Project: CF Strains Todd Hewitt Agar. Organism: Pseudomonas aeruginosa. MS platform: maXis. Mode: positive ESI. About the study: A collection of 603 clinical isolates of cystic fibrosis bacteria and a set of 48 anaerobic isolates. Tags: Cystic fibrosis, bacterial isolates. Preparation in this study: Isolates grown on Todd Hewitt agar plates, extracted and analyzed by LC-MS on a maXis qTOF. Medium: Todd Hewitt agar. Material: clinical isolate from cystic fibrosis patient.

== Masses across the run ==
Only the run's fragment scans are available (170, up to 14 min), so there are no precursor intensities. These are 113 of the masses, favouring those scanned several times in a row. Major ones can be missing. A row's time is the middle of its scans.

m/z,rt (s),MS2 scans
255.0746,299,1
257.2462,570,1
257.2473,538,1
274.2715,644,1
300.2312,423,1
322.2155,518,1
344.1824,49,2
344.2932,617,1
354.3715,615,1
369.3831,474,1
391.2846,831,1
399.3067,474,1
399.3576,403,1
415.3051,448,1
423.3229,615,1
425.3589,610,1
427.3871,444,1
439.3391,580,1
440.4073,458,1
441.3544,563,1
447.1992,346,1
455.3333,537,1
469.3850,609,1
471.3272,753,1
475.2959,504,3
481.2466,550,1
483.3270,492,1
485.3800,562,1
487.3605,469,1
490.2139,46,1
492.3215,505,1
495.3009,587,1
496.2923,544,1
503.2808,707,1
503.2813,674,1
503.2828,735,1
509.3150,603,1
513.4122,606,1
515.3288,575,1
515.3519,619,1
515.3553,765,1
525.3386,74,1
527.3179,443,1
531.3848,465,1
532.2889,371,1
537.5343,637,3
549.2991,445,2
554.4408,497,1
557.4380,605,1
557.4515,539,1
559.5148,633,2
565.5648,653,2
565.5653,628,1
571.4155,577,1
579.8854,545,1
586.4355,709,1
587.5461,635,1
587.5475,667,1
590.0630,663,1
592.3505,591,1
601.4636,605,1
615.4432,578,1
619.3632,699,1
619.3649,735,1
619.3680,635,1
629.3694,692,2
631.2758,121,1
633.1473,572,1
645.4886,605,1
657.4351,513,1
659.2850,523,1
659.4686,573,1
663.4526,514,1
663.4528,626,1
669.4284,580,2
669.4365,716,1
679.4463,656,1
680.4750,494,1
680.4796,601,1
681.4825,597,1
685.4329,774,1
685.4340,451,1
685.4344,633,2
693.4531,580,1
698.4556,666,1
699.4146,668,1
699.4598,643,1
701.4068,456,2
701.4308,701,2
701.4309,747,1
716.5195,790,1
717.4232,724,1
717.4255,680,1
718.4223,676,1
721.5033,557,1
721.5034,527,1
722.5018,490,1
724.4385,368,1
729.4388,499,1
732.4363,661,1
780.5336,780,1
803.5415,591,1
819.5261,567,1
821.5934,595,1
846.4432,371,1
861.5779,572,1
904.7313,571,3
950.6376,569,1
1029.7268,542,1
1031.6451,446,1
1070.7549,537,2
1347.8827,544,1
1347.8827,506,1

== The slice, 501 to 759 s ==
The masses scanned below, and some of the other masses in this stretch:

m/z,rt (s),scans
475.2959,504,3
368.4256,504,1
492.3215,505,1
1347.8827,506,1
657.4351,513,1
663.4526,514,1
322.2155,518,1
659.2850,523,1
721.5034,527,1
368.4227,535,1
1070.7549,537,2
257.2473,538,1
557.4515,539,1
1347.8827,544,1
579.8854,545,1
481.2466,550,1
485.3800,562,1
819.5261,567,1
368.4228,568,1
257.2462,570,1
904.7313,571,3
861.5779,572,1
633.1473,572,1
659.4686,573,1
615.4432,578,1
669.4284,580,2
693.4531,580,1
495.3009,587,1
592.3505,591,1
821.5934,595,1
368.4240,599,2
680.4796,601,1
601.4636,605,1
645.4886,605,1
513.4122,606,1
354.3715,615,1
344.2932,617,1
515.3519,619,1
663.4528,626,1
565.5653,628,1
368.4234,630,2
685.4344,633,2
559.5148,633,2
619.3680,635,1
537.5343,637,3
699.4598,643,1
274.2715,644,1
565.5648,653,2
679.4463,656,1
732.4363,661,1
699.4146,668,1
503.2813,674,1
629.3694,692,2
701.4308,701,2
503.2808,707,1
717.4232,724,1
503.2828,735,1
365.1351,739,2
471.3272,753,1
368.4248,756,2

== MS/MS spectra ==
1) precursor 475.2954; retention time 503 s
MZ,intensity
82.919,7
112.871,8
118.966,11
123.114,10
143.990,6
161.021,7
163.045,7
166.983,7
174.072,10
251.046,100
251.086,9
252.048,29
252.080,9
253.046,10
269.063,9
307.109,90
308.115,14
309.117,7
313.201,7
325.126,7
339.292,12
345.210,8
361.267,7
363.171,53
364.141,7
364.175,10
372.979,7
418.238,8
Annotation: C28H44O4P+; most likely C28H43O4P as [M+H]+. No structure assigned. A better scan would help confirm this. (p = 0.74).
Annotated peaks: 251.046: C12H12O4P+ | 307.109: C16H20O4P+ | 363.171: C20H28O4P+
Possible structures for C28H43O4P [M+H]+ (probability): bis(4-tert-butylphenyl) 2-ethylhexyl phosphate, CCCCC(CC)COP(=O)(Oc1ccc(C(C)(C)C)cc1)Oc1ccc(C(C)(C)C)cc1, p=0.17 | CC(C)(C)CC(C)(C)c1ccc(OP(=O)(O)Oc2ccc(C(C)(C)CC(C)(C)C)cc2)cc1, p=0.15 | bis(2,4-ditert-butylphenyl) hydrogen phosphate, CC(C)(C)c1ccc(OP(=O)(O)Oc2ccc(C(C)(C)C)cc2C(C)(C)C)c(C(C)(C)C)c1, p=0.04 | 2-hexyldecyl diphenyl phosphate, CCCCCCCCC(CCCCCC)COP(=O)(Oc1ccccc1)Oc1ccccc1, p=0.04 | other, p=0.60

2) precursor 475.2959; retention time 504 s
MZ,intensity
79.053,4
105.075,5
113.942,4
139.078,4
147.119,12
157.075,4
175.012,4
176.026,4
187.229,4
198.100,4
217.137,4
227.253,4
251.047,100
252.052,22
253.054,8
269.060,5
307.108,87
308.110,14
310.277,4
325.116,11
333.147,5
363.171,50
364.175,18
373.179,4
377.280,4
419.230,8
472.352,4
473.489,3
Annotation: Composition C28H44O4P+; not identified further.

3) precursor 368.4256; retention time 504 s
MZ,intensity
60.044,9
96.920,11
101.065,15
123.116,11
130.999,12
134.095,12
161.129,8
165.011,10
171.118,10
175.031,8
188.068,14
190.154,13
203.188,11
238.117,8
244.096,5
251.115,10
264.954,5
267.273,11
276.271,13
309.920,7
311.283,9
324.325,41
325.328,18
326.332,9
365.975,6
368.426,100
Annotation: Tentative composition C25H54N+. A better scan would help confirm this. Some main peaks are unassigned, so the spectrum may be mixed.

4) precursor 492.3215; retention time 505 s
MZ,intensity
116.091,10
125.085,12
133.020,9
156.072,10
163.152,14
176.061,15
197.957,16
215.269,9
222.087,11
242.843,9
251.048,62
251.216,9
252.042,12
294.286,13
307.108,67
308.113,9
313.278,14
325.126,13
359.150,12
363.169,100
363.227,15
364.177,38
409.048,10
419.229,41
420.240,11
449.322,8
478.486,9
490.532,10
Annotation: Appears at about the same time as scan 1, and the two masses fit one molecule, C28H43O4P, as [M+H]+ there and [M+NH4]+ here. From this scan alone: Tentative composition C30H42N3O3+. (p = 0.73).
Annotated peaks: 222.087: C10H12N3O3+ | 307.108: C18H15N2O3+ | 363.169: C22H23N2O3+ | 419.229: C26H31N2O3+

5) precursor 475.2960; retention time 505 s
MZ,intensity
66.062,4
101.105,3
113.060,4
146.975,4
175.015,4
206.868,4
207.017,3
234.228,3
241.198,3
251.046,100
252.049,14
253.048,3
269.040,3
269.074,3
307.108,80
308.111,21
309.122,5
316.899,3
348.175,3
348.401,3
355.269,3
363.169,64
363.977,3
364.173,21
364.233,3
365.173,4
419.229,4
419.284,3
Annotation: C28H44O4P+; most likely C28H43O4P as [M+H]+. No structure assigned. (p = 0.87).
Annotated peaks: 307.108: C16H20O4P+ | 309.122: C16H22O4P+ | 363.169: C20H28O4P+

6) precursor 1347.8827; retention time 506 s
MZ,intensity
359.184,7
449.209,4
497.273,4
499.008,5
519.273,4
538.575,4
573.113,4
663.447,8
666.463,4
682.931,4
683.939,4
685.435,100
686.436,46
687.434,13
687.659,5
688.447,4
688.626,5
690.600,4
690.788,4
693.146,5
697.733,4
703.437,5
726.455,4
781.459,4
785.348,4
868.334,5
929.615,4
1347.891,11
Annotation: Tentative composition C84H126NaO8P2+. This ion alone may not settle the call. Some main peaks are unassigned, so the spectrum may be mixed.

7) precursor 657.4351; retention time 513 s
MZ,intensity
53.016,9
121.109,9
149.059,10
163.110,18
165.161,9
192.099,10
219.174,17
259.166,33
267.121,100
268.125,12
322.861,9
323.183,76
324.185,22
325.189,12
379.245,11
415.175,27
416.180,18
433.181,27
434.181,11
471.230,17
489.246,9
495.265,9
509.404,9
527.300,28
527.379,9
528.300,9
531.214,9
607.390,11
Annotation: Tentatively CC(C)(C)c1cc(CCC(=O)OCC(CO)(CO)COC(=O)CCc2cc(C(C)(C)C)c(O)c(C(C)(C)C)c2)cc(C(C)(C)C)c1O (C39H60O8, [M+H]+). (p = 0.60).
Annotated peaks: 149.059: C9H9O2+ | 163.110: C11H15O+ | 219.174: C15H23O+ | 259.166: C17H23O2+ | 267.121: C14H19O5+ | 323.183: C18H27O5+ | 379.245: C22H35O5+ | 415.175: C23H27O7+ | 433.181: C23H29O8+ | 489.246: C27H37O8+ | 527.300: C31H43O7+
Possible structures for C39H60O8 [M+H]+ (probability): CC(C)(C)c1cc(CCC(=O)OCC(CO)(CO)COC(=O)CCc2cc(C(C)(C)C)c(O)c(C(C)(C)C)c2)cc(C(C)(C)C)c1O, p=0.60 | CC(C)(C)c1cc(CCC(=O)OCC(C)(COC(=O)CCc2cc(C(C)(C)C)c(O)c(C(C)(C)C)c2)C(O)O)cc(C(C)(C)C)c1O, p=0.07 | other, p=0.33

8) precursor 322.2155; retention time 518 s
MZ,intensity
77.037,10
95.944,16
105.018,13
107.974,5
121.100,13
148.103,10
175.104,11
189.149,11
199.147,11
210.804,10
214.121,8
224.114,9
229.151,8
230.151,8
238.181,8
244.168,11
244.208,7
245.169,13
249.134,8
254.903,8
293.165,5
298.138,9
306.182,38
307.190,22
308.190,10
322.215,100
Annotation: Tentative composition C22H28NO+.

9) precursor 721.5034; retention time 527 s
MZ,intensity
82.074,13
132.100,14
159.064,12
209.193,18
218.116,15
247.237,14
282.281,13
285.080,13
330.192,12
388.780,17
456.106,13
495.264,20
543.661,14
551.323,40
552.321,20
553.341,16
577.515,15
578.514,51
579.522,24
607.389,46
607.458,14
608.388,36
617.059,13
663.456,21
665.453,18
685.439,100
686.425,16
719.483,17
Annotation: Tentative composition C44H70N2O4P+. This ion alone may not settle the call.

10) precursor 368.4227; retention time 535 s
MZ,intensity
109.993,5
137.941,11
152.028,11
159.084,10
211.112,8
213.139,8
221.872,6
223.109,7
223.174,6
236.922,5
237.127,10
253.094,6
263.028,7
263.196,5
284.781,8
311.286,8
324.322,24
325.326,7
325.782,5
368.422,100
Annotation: Tentative composition C25H54N+. A better scan would help confirm this.

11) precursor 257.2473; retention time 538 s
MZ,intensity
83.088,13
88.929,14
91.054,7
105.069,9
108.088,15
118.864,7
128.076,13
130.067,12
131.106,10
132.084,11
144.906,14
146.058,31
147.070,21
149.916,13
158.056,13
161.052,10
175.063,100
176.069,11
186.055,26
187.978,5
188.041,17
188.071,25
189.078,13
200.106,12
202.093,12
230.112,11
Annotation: Unknown.

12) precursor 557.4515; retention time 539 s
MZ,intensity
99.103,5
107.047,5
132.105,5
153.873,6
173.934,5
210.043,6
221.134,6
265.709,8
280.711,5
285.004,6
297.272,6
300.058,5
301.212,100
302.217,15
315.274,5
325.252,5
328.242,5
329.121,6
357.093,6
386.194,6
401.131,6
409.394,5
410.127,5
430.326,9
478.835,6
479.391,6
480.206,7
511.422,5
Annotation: Tentative composition C31H61N2O6+. A better scan would help confirm this. (p = 0.78).
Annotated peaks: 301.212: C15H29N2O4+

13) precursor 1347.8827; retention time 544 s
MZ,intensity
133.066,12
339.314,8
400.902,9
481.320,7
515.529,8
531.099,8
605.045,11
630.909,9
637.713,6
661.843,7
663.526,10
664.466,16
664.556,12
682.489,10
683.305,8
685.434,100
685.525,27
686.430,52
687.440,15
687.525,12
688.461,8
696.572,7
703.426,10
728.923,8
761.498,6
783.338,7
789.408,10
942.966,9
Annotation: Tentative composition C84H126NaO8P2+. This ion alone may not settle the call. Some main peaks are unassigned, so the spectrum may be mixed.

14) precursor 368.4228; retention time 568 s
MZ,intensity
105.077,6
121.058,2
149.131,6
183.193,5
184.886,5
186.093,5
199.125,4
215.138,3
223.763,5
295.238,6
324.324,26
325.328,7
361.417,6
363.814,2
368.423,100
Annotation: Tentative composition C25H54N+. A better scan would help confirm this.

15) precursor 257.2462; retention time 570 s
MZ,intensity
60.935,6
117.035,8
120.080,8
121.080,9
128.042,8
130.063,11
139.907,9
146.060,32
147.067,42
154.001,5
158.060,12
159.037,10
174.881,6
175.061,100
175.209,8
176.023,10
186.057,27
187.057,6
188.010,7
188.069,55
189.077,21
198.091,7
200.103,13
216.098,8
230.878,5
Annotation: Tentative composition C16H33O2+. A better scan would help confirm this. Some main peaks are unassigned, so the spectrum may be mixed.

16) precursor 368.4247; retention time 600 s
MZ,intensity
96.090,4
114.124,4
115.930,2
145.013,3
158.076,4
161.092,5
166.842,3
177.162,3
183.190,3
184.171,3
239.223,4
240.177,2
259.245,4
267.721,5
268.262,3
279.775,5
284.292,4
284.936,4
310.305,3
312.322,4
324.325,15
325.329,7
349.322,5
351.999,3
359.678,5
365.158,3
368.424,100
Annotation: Tentative composition C25H54N+.

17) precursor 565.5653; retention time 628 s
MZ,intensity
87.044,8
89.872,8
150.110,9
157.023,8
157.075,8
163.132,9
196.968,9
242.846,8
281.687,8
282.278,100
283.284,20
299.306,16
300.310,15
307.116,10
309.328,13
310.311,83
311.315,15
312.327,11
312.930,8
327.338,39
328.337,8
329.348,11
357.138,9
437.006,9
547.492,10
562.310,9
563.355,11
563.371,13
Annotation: Tentative composition C36H73N2O2+. (p = 0.58).
Annotated peaks: 87.044: C4H7O2+ | 282.278: C18H36NO+ | 299.306: C18H39N2O+ | 309.328: C20H41N2+ | 310.311: C20H40NO+ | 312.327: C20H42NO+ | 327.338: C20H43N2O+
Possible structures for C36H72N2O2 [M+H]+ (probability): N-[2-(hexadecanoylamino)ethyl]octadecanamide, CCCCCCCCCCCCCCCCCC(=O)NCCNC(=O)CCCCCCCCCCCCCCC, p=0.29 | N-[4-(hexadecanoylamino)butyl]hexadecanamide, CCCCCCCCCCCCCCCC(=O)NCCCCNC(=O)CCCCCCCCCCCCCCC, p=0.11 | other, p=0.60

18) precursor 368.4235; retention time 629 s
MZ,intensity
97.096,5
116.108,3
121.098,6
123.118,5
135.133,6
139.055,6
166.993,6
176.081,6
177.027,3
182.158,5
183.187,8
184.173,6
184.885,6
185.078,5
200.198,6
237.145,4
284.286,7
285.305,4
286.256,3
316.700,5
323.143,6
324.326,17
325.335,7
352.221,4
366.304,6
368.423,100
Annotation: Tentative composition C25H54N+. A better scan would help confirm this.

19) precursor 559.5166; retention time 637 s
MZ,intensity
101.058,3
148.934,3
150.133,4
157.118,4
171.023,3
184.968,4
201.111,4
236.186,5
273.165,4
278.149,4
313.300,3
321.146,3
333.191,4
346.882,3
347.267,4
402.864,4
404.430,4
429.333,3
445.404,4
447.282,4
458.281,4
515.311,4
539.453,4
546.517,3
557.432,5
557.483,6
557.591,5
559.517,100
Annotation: Composition C34H68N2NaO2+; not identified further. This ion alone may not settle the call.

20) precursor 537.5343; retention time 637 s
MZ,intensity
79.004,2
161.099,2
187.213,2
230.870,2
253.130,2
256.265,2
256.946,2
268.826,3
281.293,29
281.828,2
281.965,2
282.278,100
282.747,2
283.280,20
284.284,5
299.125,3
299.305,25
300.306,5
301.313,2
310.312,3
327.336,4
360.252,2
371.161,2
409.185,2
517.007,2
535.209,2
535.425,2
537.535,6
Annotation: C34H69N2O2+; most likely C34H68N2O2 as [M+H]+. No structure assigned. A better scan would help confirm this. (p = 0.76).
Annotated peaks: 281.293: C18H37N2+ | 282.278: C18H36NO+ | 299.305: C18H39N2O+ | 537.535: C34H69N2O2+ (precursor)
Possible structures for C34H68N2O2 [M+H]+ (probability): N-[2-(hexadecanoylamino)ethyl]hexadecanamide, CCCCCCCCCCCCCCCC(=O)NCCNC(=O)CCCCCCCCCCCCCCC, p=0.31 | 2-hexyl-N-[2-(2-hexyldecanoylamino)ethyl]decanamide, CCCCCCCCC(CCCCCC)C(=O)NCCNC(=O)C(CCCCCC)CCCCCCCC, p=0.04 | other, p=0.65

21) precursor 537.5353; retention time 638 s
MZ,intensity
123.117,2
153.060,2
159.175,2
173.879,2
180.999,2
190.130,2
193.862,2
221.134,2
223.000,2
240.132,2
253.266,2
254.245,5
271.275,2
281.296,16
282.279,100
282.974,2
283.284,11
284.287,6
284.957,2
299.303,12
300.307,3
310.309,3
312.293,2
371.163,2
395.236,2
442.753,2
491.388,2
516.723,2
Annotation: Tentatively N-[2-(hexadecanoylamino)ethyl]hexadecanamide, CCCCCCCCCCCCCCCC(=O)NCCNC(=O)CCCCCCCCCCCCCCC or a related isomer (C34H68N2O2, [M+H]+). (p = 0.65).
Annotated peaks: 281.296: C18H37N2+ | 282.279: C18H36NO+ | 299.303: C18H39N2O+

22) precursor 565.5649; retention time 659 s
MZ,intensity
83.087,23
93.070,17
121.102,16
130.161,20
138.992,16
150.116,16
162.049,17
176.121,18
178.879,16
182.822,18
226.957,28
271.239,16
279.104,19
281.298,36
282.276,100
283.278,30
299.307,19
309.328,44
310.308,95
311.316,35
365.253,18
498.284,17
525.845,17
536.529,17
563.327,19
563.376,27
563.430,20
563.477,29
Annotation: Tentative composition C36H73N2O2+. A better scan would help confirm this.

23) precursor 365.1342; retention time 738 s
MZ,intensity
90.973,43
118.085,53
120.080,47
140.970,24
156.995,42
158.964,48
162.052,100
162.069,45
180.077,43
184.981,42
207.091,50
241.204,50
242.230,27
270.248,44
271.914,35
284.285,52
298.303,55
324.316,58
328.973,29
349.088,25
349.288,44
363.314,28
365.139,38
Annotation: Small ions: 120.080 C8H10N+, 118.085 C5H12NO2+. Commonly read as 120.080 (phenylalanine immonium), though other structures fit.

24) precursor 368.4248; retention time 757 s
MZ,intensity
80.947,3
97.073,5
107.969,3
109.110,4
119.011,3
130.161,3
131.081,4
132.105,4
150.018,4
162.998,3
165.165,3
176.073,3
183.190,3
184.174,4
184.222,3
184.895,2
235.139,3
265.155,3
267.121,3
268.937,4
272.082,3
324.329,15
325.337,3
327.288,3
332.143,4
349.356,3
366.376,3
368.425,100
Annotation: Tentative composition C25H54N+.

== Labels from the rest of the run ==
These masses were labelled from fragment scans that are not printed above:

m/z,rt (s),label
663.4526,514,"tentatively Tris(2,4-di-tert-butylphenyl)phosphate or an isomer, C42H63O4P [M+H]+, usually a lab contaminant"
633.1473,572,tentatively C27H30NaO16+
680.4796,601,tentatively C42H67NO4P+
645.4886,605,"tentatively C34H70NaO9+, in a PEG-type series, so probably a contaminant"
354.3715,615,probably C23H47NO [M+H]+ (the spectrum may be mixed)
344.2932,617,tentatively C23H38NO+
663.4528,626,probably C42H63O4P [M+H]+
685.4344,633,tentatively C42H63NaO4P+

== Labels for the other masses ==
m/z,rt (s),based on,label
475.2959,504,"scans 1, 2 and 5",probably C28H43O4P [M+H]+
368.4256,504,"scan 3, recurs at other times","tentatively C25H54N+ (the spectrum may be mixed) (perhaps background, or a peak's tail)"
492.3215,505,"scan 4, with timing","tentatively C30H42N3O3+, though it may just be [M+NH4]+ of the molecule that gives 475.2959 (C28H43O4P)"
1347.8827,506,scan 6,tentatively C84H126NaO8P2+ (the spectrum may be mixed)
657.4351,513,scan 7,"tentatively CC(C)(C)c1cc(CCC(=O)OCC(CO)(CO)COC(=O)CCc2cc(C(C)(C)C)c(O)c(C(C)(C)C)c2)cc(C(C)(C)C)c1O, C39H60O8 [M+H]+, usually a lab contaminant"
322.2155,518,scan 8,tentatively C22H28NO+
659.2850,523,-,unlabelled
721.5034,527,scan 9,tentatively C44H70N2O4P+
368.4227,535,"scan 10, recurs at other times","tentatively C25H54N+ (perhaps background, or a peak's tail)"
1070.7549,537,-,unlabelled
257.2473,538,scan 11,unlabelled
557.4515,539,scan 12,tentatively C31H61N2O6+
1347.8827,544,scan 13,tentatively C84H126NaO8P2+ (the spectrum may be mixed)
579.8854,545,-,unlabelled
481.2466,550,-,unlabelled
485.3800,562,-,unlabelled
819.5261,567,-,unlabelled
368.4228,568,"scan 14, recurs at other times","tentatively C25H54N+ (perhaps background, or a peak's tail)"
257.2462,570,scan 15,tentatively C16H33O2+ (the spectrum may be mixed)
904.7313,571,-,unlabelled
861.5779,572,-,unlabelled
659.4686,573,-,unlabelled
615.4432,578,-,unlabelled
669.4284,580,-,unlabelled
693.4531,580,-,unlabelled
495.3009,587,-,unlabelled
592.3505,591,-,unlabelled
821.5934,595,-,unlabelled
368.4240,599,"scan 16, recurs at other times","tentatively C25H54N+ (perhaps background, or a peak's tail)"
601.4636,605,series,"probably a PEG-type polymer or detergent, in a series 44.026 Da apart in neutral mass"
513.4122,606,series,"probably a PEG-type polymer or detergent, in a series 44.026 Da apart in neutral mass"
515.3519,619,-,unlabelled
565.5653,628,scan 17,tentatively C36H73N2O2+
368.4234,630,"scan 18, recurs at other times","tentatively C25H54N+ (perhaps background, or a peak's tail)"
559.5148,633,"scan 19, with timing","probably [M+Na]+ of the molecule that gives 537.5343 (tentatively N-[2-(hexadecanoylamino)ethyl]hexadecanamide or an isomer), usually a lab contaminant"
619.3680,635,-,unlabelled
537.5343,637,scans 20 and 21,"tentatively N-[2-(hexadecanoylamino)ethyl]hexadecanamide or an isomer, C34H68N2O2 [M+H]+, usually a lab contaminant"
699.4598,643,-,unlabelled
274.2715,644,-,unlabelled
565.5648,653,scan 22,tentatively C36H73N2O2+
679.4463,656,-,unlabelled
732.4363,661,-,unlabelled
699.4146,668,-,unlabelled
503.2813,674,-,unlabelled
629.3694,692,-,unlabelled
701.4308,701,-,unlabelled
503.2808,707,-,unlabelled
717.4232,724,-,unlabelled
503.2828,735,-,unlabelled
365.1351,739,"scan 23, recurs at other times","unlabelled (perhaps background, or a peak's tail)"
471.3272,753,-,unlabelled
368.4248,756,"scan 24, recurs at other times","tentatively C25H54N+ (perhaps background, or a peak's tail)"

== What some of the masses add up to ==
- At 637 s, 2 masses probably come from one molecule, tentatively N-[2-(hexadecanoylamino)ethyl]hexadecanamide or an isomer (C34H68N2O2), usually a lab contaminant: 537.5343 [M+H]+ and 559.5148 [M+Na]+.